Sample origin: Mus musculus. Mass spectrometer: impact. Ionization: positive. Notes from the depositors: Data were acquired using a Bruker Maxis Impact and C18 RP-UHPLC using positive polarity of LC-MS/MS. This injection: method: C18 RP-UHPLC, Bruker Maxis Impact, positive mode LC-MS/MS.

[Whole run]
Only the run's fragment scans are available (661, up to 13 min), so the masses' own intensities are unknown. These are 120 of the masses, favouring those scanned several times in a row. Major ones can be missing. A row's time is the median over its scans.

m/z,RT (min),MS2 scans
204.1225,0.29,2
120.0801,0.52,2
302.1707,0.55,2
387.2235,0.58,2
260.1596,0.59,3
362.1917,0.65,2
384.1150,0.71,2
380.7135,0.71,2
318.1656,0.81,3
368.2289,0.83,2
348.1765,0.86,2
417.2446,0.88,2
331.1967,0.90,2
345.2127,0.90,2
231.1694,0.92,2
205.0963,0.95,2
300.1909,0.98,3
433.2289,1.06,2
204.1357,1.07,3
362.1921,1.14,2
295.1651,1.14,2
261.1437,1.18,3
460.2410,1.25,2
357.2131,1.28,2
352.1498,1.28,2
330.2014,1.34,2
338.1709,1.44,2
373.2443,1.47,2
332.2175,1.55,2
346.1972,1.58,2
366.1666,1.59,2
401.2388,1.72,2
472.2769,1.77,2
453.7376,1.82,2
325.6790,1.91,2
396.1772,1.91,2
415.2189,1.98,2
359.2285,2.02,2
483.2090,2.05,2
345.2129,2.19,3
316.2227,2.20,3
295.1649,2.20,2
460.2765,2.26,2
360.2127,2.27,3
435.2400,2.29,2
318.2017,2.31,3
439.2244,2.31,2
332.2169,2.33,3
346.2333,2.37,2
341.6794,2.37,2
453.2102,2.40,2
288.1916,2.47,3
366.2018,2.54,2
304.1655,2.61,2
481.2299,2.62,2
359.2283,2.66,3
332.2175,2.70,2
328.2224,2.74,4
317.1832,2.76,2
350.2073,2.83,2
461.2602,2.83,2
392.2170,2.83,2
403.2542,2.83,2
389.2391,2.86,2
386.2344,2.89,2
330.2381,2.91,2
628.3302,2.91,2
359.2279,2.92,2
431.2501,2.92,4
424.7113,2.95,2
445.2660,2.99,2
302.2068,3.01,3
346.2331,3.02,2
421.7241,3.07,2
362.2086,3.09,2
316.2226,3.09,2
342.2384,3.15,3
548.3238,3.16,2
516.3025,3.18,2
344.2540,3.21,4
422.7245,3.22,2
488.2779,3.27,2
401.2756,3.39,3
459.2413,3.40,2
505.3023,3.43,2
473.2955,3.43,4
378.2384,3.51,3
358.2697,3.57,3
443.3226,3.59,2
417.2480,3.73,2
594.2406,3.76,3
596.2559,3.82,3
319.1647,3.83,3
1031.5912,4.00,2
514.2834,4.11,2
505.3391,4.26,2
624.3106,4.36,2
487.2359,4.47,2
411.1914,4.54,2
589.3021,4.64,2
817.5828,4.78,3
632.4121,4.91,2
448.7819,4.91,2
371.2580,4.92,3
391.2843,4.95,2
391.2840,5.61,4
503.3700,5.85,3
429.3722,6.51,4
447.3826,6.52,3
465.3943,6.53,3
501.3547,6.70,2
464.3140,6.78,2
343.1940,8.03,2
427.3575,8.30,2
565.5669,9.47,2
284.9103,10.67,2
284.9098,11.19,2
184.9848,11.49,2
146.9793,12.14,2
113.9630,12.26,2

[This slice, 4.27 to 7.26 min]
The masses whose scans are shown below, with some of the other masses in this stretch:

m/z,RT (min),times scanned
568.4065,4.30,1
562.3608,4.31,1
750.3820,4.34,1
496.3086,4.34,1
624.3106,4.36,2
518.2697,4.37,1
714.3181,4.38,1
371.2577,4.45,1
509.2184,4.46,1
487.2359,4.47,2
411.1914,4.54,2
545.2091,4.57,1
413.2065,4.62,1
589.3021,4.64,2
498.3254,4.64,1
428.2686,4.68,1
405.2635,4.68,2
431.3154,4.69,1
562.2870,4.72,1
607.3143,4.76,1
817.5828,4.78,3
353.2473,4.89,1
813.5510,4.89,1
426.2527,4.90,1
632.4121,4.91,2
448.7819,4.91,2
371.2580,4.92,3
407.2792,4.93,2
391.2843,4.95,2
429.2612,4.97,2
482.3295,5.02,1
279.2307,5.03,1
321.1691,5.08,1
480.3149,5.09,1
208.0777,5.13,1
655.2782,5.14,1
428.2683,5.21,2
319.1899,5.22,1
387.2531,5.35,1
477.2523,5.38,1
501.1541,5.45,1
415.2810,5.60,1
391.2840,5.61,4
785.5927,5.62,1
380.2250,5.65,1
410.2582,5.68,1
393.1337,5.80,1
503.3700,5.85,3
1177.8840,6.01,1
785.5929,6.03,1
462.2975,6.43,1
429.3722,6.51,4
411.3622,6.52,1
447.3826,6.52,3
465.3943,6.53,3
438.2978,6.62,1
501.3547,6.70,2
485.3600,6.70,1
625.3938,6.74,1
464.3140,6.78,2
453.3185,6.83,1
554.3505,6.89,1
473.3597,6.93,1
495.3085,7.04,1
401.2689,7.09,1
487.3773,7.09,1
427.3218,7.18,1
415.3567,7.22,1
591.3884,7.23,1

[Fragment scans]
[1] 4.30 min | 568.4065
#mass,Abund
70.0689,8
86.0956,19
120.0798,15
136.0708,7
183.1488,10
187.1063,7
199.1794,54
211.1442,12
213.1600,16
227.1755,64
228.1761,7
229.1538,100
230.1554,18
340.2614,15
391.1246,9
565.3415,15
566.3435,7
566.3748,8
Low-mass fragments fit 86.0956 C5H12N+. Commonly read as 86.0956 (leucine or isoleucine immonium), though other structures fit.

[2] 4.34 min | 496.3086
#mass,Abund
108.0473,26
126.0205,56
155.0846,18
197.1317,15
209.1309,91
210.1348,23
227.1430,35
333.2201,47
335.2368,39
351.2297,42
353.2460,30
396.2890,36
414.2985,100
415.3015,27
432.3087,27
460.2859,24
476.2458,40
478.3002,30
Precursor loses 2 H2O to 460.2859. Low-mass fragments fit 155.0846 C12H11+.

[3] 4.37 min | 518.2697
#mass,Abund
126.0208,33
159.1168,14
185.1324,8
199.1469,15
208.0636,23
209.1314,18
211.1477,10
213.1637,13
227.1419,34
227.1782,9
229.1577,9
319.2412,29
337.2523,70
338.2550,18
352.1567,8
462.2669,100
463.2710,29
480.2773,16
Not annotated.

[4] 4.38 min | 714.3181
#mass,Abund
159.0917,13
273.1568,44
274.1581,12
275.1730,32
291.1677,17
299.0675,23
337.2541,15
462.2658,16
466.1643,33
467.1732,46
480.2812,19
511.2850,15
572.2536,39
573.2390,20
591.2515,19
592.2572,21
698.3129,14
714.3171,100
Unassigned.

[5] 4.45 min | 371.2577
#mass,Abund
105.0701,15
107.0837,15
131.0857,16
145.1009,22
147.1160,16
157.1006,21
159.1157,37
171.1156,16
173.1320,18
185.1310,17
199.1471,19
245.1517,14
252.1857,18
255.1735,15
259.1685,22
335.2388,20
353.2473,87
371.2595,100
Low-mass fragments fit 173.1320 C13H17+, 171.1156 C13H15+, 159.1157 C12H15+, 157.1006 C12H13+, 147.1160 C11H15+, 145.1009 C11H13+.

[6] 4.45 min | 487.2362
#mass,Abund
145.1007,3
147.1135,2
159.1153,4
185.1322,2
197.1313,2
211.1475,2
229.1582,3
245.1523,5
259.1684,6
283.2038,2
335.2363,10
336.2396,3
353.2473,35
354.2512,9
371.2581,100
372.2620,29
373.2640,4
Tentative composition C24H39O8S+.
Assigned peaks: 371.2581 = C21H39O3S+ (loss of C3O5) | 353.2473 = C21H37O2S+ (loss of C3H2O6) | 259.1684 = C17H23O2+ | 245.1523 = C16H21O2+
Possible structures for C24H38O8S [M+H]+ (probability): CC(CCC(=O)O)C1CCC2C3C(OS(=O)(=O)O)CC4CC(=O)CCC4(C)C3CC(O)C12C: 0.22 | CC(CCC(=O)O)C1CCC2C3C(O)C=C4CC(OS(=O)(=O)O)CCC4(C)C3CC(O)C12C (in silico): 0.03 | not listed: 0.75

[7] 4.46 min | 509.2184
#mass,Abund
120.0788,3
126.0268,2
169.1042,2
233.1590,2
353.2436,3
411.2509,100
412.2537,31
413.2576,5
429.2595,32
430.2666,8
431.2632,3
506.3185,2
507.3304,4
Tentative composition C24H38NaO8S+. Another ion of the same compound would help confirm this.

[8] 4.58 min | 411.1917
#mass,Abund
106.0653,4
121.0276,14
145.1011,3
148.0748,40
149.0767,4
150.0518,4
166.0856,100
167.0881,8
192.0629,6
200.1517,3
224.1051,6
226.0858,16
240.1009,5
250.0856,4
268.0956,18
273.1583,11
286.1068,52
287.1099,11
C23H27N2O5+; most likely C23H26N2O5 as [M+H]+. No structure assigned. Likely class: Benzene and substituted derivatives.
Assigned peaks: 286.1068 = C16H16NO4+ (loss of C7H11NO) | 273.1583 = C16H21N2O2+ (loss of C7H6O3) | 268.0956 = C16H14NO3+ (loss of C7H13NO2) | 250.0856 = C16H12NO2+ (loss of C7H15NO3) | 240.1009 = C15H14NO2+ (loss of C8H13NO3) | 226.0858 = C14H12NO2+ (loss of C9H15NO3) | 224.1051 = C15H14NO+ (loss of C8H13NO4) | 166.0856 = C9H12NO2+ | 148.0748 = C9H10NO+ | 121.0276 = C7H5O2+ | 106.0653 = C7H8N+

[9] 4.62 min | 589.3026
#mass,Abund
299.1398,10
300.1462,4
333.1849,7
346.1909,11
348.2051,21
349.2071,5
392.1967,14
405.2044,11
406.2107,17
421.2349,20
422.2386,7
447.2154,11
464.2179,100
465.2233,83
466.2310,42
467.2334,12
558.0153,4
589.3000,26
C33H41N4O6+; most likely C33H40N4O6 as [M+H]+. No structure assigned.
Assigned peaks: 589.3000 = precursor | 466.2310 = C26H32N3O5+ (loss of C7H9NO) | 465.2233 = C28H33O6+ (loss of C5H8N4) | 464.2179 = C31H30NO3+ | 447.2154 = C28H31O5+ (loss of C5H10N4O) | 406.2107 = C24H28N3O3+ (loss of C9H13NO3) | 405.2044 = C26H29O4+ (loss of C7H12N4O2) | 348.2051 = C22H26N3O+
Possible structures for C33H40N4O6 [M+H]+ (probability): CC=C1C(=CC2=NC(=Cc3[nH]c(CC4NC(=O)C(CC)=C4C)c(C)c3CCC(=O)O)C(CCC(=O)O)=C2C)NC(=O)C1C (in silico): 0.13 | not listed: 0.87

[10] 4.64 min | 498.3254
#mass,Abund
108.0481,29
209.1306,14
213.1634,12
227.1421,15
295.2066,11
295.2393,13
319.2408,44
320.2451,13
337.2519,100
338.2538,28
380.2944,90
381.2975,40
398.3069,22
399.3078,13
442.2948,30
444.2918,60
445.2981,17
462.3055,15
[M+H]+ of C27H47NO5S, probably CC(CCC(=O)NCCS(C)=O)C1CCC2C3C(O)CC4CC(O)CCC4(C)C3CC(O)C12C.
Assigned peaks: 444.2918 = C27H42NO2S+ (loss of 3 H2O) | 442.2948 = C24H44NO4S+ (loss of C3H4O) | 399.3078 = C23H43O5+ (loss of C4H5NS) | 398.3069 = C23H44NO2S+ (loss of C4H4O3) | 337.2519 = C24H33O+ | 319.2408 = C24H31+ | 295.2066 = C18H31OS+ | 227.1421 = C16H19O+ | 213.1634 = C16H21+ | 209.1306 = C16H17+ | 108.0481 = C3H10NOS+
Possible structures for C27H47NO5S [M+H]+ (probability): CC(CCC(=O)NCCS(C)=O)C1CCC2C3C(O)CC4CC(O)CCC4(C)C3CC(O)C12C: 0.73 | not listed: 0.27

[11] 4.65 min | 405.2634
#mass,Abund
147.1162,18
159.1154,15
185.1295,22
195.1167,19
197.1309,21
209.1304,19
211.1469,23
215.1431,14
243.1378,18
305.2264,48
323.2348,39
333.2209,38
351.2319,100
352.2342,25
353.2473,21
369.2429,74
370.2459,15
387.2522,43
Composition C24H37O5+; not identified further. A better scan would help confirm this.

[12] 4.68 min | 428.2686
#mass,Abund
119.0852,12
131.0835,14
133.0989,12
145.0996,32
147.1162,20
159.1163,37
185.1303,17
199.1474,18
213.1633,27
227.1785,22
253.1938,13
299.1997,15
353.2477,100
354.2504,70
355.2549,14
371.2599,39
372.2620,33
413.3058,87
Low-mass fragments fit 159.1163 C12H15+, 147.1162 C11H15+, 145.0996 C11H13+, 119.0852 C9H11+.

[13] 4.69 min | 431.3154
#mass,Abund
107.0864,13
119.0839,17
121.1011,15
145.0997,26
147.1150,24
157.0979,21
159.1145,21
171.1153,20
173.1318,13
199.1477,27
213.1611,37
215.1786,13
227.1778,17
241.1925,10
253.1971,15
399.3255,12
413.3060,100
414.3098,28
Composition C27H43O4+; not identified further. A better scan would help confirm this.

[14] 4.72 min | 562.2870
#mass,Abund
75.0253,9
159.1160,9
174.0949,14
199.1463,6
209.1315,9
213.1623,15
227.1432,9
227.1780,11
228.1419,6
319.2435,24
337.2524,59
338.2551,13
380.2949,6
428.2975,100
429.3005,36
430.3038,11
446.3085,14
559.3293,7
Tentative composition C27H48NO7S2+. A better scan would help confirm this.
Assigned peaks: 380.2949 = C23H42NOS+ (loss of C4H6O6S) | 337.2524 = C21H37OS+ | 319.2435 = C21H35S+ | 227.1780 = C17H23+ | 213.1623 = C16H21+ | 209.1315 = C16H17+ | 199.1463 = C15H19+ | 159.1160 = C12H15+ | 75.0253 = C3H7S+
Possible structures for C27H47NO7S2 [M+H]+ (probability): CSCCNC(=O)CCC(C)C1CCC2C3C(O)CC4CC(OS(=O)(=O)O)CCC4(C)C3CC(O)C12C (in silico): 0.08 | CSCCNC(=O)CCC(C)C1CCC2C3C(OS(=O)(=O)O)CC4CC(O)CCC4(C)C3CC(O)C12C (in silico): 0.03 | not listed: 0.89

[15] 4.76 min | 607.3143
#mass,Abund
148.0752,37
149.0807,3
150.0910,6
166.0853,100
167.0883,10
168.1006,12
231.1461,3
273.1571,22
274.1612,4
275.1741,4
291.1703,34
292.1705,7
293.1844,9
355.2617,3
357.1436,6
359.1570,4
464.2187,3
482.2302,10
C33H43N4O7+; most likely C33H42N4O7 as [M+H]+. No structure assigned.
Assigned peaks: 482.2302 = C31H32NO4+ | 357.1436 = C19H21N2O5+ | 293.1844 = C16H25N2O3+ | 291.1703 = C19H21N3+• | 275.1741 = C16H23N2O2+ | 273.1571 = C16H21N2O2+ | 168.1006 = C9H14NO2+ | 166.0853 = C9H12NO2+ | 150.0910 = C9H12NO+ | 148.0752 = C9H10NO+

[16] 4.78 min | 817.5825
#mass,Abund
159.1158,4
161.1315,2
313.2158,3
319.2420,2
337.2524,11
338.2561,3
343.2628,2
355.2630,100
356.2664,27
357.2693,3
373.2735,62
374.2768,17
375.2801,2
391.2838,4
Composition C48H81O10+; not identified further. A better scan would help confirm this.

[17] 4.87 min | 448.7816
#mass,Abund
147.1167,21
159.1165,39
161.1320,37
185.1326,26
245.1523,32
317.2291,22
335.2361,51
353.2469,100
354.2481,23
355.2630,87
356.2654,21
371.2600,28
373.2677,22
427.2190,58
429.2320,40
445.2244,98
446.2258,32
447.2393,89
Low-mass fragments fit 161.1320 C12H17+, 159.1165 C12H15+, 147.1167 C11H15+.

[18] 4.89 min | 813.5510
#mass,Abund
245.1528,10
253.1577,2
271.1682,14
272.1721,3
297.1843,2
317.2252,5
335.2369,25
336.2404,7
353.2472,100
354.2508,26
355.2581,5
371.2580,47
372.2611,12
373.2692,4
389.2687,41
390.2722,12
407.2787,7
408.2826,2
Composition C48H77O10+; not identified further. A better scan would help confirm this.

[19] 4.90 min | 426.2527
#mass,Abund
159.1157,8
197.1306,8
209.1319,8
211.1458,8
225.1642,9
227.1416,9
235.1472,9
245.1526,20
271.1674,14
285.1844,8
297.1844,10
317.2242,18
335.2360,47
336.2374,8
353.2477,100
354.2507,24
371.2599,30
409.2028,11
Low-mass fragments fit 159.1157 C12H15+.

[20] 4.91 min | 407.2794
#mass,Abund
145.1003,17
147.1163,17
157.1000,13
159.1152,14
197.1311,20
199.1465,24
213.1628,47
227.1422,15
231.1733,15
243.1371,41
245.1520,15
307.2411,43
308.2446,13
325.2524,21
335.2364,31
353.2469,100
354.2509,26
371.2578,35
Neutral formula C24H38O5 ([M+H]+); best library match 3-alpha-7-beta-12-keto, SMILES CC(CCC(=O)O)C1CCC2C3C(O)CC4CC(O)CCC4(C)C3CC(=O)C12C.
Assigned peaks: 353.2469 = C24H33O2+ (loss of 3 H2O) | 335.2364 = C24H31O+ | 307.2411 = C23H31+ | 245.1520 = C16H21O2+ (loss of C8H18O3) | 231.1733 = C16H23O+ (loss of C8H16O4) | 213.1628 = C16H21+ (loss of C8H18O5) | 199.1465 = C15H19+ | 197.1311 = C15H17+ | 159.1152 = C12H15+ | 157.1000 = C12H13+ | 147.1163 = C11H15+ | 145.1003 = C11H13+

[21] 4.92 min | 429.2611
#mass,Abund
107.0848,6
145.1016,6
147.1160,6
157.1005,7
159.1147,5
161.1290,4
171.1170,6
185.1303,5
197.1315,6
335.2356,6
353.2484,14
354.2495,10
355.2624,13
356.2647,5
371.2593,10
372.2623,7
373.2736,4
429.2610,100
Appears at about the same time as scan 20, and the two masses fit one molecule, C24H38O5, as [M+H]+ there and [M+Na]+ here. So this ion is probably C24H38NaO5+.
Assigned peaks: 429.2610 = precursor | 355.2624 = C24H35O2+ | 354.2495 = C22H35NaO2+• | 335.2356 = C24H31O+ | 197.1315 = C15H17+ | 157.1005 = C12H13+ | 147.1160 = C11H15+ | 107.0848 = C8H11+

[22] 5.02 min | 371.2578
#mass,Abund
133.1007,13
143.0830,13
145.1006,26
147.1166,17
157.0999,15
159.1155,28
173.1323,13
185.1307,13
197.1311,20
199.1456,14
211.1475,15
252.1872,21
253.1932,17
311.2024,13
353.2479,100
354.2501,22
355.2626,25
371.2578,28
Comes out with scan 20, and the two masses fit one molecule, C24H38O5, as [M+H]+ there and [M+H-2H2O]+ here. That would make the ion C24H35O3+.
Assigned peaks: 371.2578 = precursor | 253.1932 = C19H25+ (loss of C5H10O3) | 211.1475 = C16H19+ (loss of C8H16O3) | 197.1311 = C15H17+ (loss of C9H18O3) | 185.1307 = C14H17+ (loss of C10H18O3) | 173.1323 = C13H17+ (loss of C11H18O3) | 159.1155 = C12H15+ | 157.0999 = C12H13+ | 147.1166 = C11H15+ | 145.1006 = C11H13+ | 133.1007 = C10H13+
Possible structures for C24H38O5 [M+H-2H2O]+ (probability): CC(CCC(=O)O)C1CCC2C3C(=CC(O)C12C)C1(C)CCC(O)CC1CC3O: 0.12 | CC(CCC(=O)O)C1CCC2C3C(=O)C(O)C4CC(O)CCC4(C)C3CCC12C: 0.10 | CC(CCC(=O)O)C1CCC2C3C(O)C=C4CC(O)CCC4(C)C3C(O)CC12C: 0.03 | not listed: 0.75

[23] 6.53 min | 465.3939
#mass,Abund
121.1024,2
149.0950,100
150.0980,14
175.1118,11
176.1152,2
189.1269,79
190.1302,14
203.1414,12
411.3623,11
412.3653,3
Tentative composition C29H53O4+. Another ion of the same compound would help confirm this.
Assigned peaks: 203.1414 = C14H19O+ | 189.1269 = C13H17O+ | 149.0950 = C10H13O+

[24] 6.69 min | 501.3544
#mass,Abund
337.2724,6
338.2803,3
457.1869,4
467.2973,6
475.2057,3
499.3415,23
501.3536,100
Tentative composition C29H50NaO5+. A better scan would help confirm this.

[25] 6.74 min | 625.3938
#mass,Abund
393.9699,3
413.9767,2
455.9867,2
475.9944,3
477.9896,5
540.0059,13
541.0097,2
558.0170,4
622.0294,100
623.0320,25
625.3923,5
Tentative composition C32H58NaO10+. Another ion of the same compound would help confirm this. Some main peaks are unassigned, so the spectrum may be mixed.

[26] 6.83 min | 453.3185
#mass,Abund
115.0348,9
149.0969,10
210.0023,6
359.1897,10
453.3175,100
Composition C24H46NaO6+; not identified further. A better scan would help confirm this.

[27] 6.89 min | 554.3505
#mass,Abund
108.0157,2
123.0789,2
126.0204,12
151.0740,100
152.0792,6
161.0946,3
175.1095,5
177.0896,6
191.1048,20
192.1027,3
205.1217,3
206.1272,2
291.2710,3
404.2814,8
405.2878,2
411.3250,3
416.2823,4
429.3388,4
C30H52NO6S+; most likely C30H51NO6S as [M+H]+. No structure assigned. Likely class: Prenol lipids.
Assigned peaks: 404.2814 = C21H42NO4S+ (loss of C9H10O2) | 191.1048 = C12H15O2+ | 177.0896 = C11H13O2+ | 151.0740 = C9H11O2+ | 126.0204 = C2H8NO3S+
Possible structures for C30H51NO6S [M+H]+ (probability): Cc1c(O)cc2c(c1C)OC(C)(CCCC(C)CCCC(C)CCCC(C)C(=O)NCCS(=O)(=O)O)CC2 (in silico): 0.21 | not listed: 0.79

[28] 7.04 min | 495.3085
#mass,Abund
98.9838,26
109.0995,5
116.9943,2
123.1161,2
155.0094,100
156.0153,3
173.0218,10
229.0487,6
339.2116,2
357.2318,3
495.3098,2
C24H48O8P+; most likely C24H47O8P as [M+H]+. No structure assigned. Likely class: Glycerophospholipids.
Assigned peaks: 495.3098 = precursor | 155.0094 = C3H8O5P+ | 98.9838 = H4O4P+

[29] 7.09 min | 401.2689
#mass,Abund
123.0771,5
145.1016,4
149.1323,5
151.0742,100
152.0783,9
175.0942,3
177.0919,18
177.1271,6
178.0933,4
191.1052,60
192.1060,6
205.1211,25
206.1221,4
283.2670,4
[M+H]+ of C25H36O4; best candidate, uncertain: 11'-carboxy-gamma-tocotrienol, CC(=CCCC1(C)CCc2cc(O)c(C)c(C)c2O1)CCC=C(C)CCC(=O)O.
Assigned peaks: 205.1211 = C13H17O2+ (loss of C12H20O2) | 191.1052 = C12H15O2+ | 177.1271 = C12H17O+ | 151.0742 = C9H11O2+ | 149.1323 = C11H17+
Possible structures for C25H36O4 [M+H]+ (probability): 11'-carboxy-gamma-tocotrienol, CC(=CCCC1(C)CCc2cc(O)c(C)c(C)c2O1)CCC=C(C)CCC(=O)O: 0.53 | not listed: 0.47

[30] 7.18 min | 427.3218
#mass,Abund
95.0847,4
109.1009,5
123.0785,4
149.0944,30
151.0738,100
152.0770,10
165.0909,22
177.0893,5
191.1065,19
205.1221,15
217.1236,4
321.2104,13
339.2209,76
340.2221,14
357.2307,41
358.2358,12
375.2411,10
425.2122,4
Tentative composition C28H43O3+. Possibly formed in the source.

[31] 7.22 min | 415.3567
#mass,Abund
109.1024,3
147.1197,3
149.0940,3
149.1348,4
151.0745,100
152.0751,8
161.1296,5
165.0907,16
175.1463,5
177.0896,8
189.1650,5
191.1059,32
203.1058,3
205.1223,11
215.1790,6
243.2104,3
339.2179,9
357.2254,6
Tentative composition C28H47O2+. Likely class: Prenol lipids.
Assigned peaks: 215.1790 = C16H23+ | 191.1059 = C12H15O2+ | 177.0896 = C11H13O2+ | 175.1463 = C13H19+ | 165.0907 = C10H13O2+ | 151.0745 = C9H11O2+
Possible structures for C28H46O2 [M+H]+ (probability): CC(C)=CCCC(C)CCCC(C)CCCC1(C)CCc2cc(O)c(C)c(C)c2O1: 0.14 | CC(C)=CCCC(C)CCCC(C)CCCC1(C)CCc2c(C)c(O)cc(C)c2O1: 0.13 | not listed: 0.73

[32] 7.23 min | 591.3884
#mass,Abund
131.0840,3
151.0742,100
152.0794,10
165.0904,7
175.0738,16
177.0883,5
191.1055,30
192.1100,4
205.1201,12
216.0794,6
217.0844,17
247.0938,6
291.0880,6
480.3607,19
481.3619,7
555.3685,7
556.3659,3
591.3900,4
Composition C34H55O8+; not identified further.
Assigned peaks: 591.3900 = precursor | 217.0844 = C13H13O3+ | 205.1201 = C13H17O2+ | 191.1055 = C12H15O2+ | 175.0738 = C11H11O2+ | 165.0904 = C10H13O2+ | 151.0742 = C9H11O2+

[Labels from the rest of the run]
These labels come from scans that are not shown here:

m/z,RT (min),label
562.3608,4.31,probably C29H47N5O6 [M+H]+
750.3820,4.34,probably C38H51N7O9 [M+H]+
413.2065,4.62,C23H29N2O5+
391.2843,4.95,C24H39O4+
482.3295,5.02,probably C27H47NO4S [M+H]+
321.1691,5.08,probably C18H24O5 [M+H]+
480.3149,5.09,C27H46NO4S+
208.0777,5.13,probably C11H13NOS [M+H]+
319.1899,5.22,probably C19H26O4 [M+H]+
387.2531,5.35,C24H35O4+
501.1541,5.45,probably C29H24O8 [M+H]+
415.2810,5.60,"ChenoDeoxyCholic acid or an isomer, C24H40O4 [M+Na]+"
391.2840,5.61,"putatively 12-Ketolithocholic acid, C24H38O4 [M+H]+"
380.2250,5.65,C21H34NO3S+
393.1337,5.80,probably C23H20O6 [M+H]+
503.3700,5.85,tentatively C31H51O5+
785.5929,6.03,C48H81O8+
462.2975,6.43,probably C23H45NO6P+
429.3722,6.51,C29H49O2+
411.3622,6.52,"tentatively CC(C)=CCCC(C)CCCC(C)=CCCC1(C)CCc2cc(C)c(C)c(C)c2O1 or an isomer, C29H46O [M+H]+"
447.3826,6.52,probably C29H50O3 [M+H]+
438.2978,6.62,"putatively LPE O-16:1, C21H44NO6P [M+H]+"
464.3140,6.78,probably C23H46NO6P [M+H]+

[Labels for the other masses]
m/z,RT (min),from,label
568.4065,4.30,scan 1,not assigned
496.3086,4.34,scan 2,not assigned
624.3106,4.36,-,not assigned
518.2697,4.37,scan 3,not assigned
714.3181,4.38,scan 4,not assigned
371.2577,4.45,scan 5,not assigned
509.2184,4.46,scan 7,tentatively C24H38NaO8S+
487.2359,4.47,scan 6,tentatively C24H39O8S+
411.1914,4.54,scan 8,probably C23H26N2O5 [M+H]+
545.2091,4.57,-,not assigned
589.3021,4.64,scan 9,probably C33H40N4O6 [M+H]+
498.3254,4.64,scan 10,"likely CC(CCC(=O)NCCS(C)=O)C1CCC2C3C(O)CC4CC(O)CCC4(C)C3CC(O)C12C, C27H47NO5S [M+H]+"
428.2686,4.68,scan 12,not assigned
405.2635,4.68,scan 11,probably C24H37O5+
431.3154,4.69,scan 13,probably C27H43O4+
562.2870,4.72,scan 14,tentatively C27H48NO7S2+
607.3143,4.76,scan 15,probably C33H42N4O7 [M+H]+
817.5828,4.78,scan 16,probably C48H81O10+
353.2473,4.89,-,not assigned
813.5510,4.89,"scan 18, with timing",probably [2M+H]+ of the molecule that gives 407.2792 (putatively 3-alpha-7-beta-12-keto)
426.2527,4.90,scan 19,not assigned
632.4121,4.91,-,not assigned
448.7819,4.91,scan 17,not assigned
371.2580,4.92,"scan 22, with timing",probably [M+H-2H2O]+ of the molecule that gives 407.2792 (putatively 3-alpha-7-beta-12-keto)
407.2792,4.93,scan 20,"putatively 3-alpha-7-beta-12-keto, C24H38O5 [M+H]+"
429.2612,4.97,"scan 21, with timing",probably [M+Na]+ of the molecule that gives 407.2792 (putatively 3-alpha-7-beta-12-keto)
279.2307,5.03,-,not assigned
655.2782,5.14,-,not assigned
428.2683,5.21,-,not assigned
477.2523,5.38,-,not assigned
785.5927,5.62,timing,probably [2M+H]+ of the molecule that gives 415.2810 (ChenoDeoxyCholic acid or an isomer)
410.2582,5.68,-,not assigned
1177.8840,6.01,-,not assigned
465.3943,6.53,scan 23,tentatively C29H53O4+
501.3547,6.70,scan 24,tentatively C29H50NaO5+
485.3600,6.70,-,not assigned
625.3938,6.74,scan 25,tentatively C32H58NaO10+ (the spectrum may be mixed)
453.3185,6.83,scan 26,probably C24H46NaO6+
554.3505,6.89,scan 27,probably C30H51NO6S [M+H]+
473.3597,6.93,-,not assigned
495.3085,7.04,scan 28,probably C24H47O8P [M+H]+
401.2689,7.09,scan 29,"tentatively 11'-carboxy-gamma-tocotrienol, C25H36O4 [M+H]+"
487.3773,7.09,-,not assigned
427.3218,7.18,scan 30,tentatively C28H43O3+
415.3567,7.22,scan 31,tentatively C28H47O2+
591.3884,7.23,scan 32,C34H55O8+

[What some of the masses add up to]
- At 4.93 min, 4 masses probably come from one molecule, putatively 3-alpha-7-beta-12-keto (C24H38O5): 407.2792 [M+H]+, 429.2612 [M+Na]+, 371.2580 [M+H-2H2O]+ and 813.5510 [2M+H]+.
- At 5.60 min, 2 masses probably come from one molecule, ChenoDeoxyCholic acid or an isomer (C24H40O4): 415.2810 [M+Na]+ and 785.5927 [2M+H]+.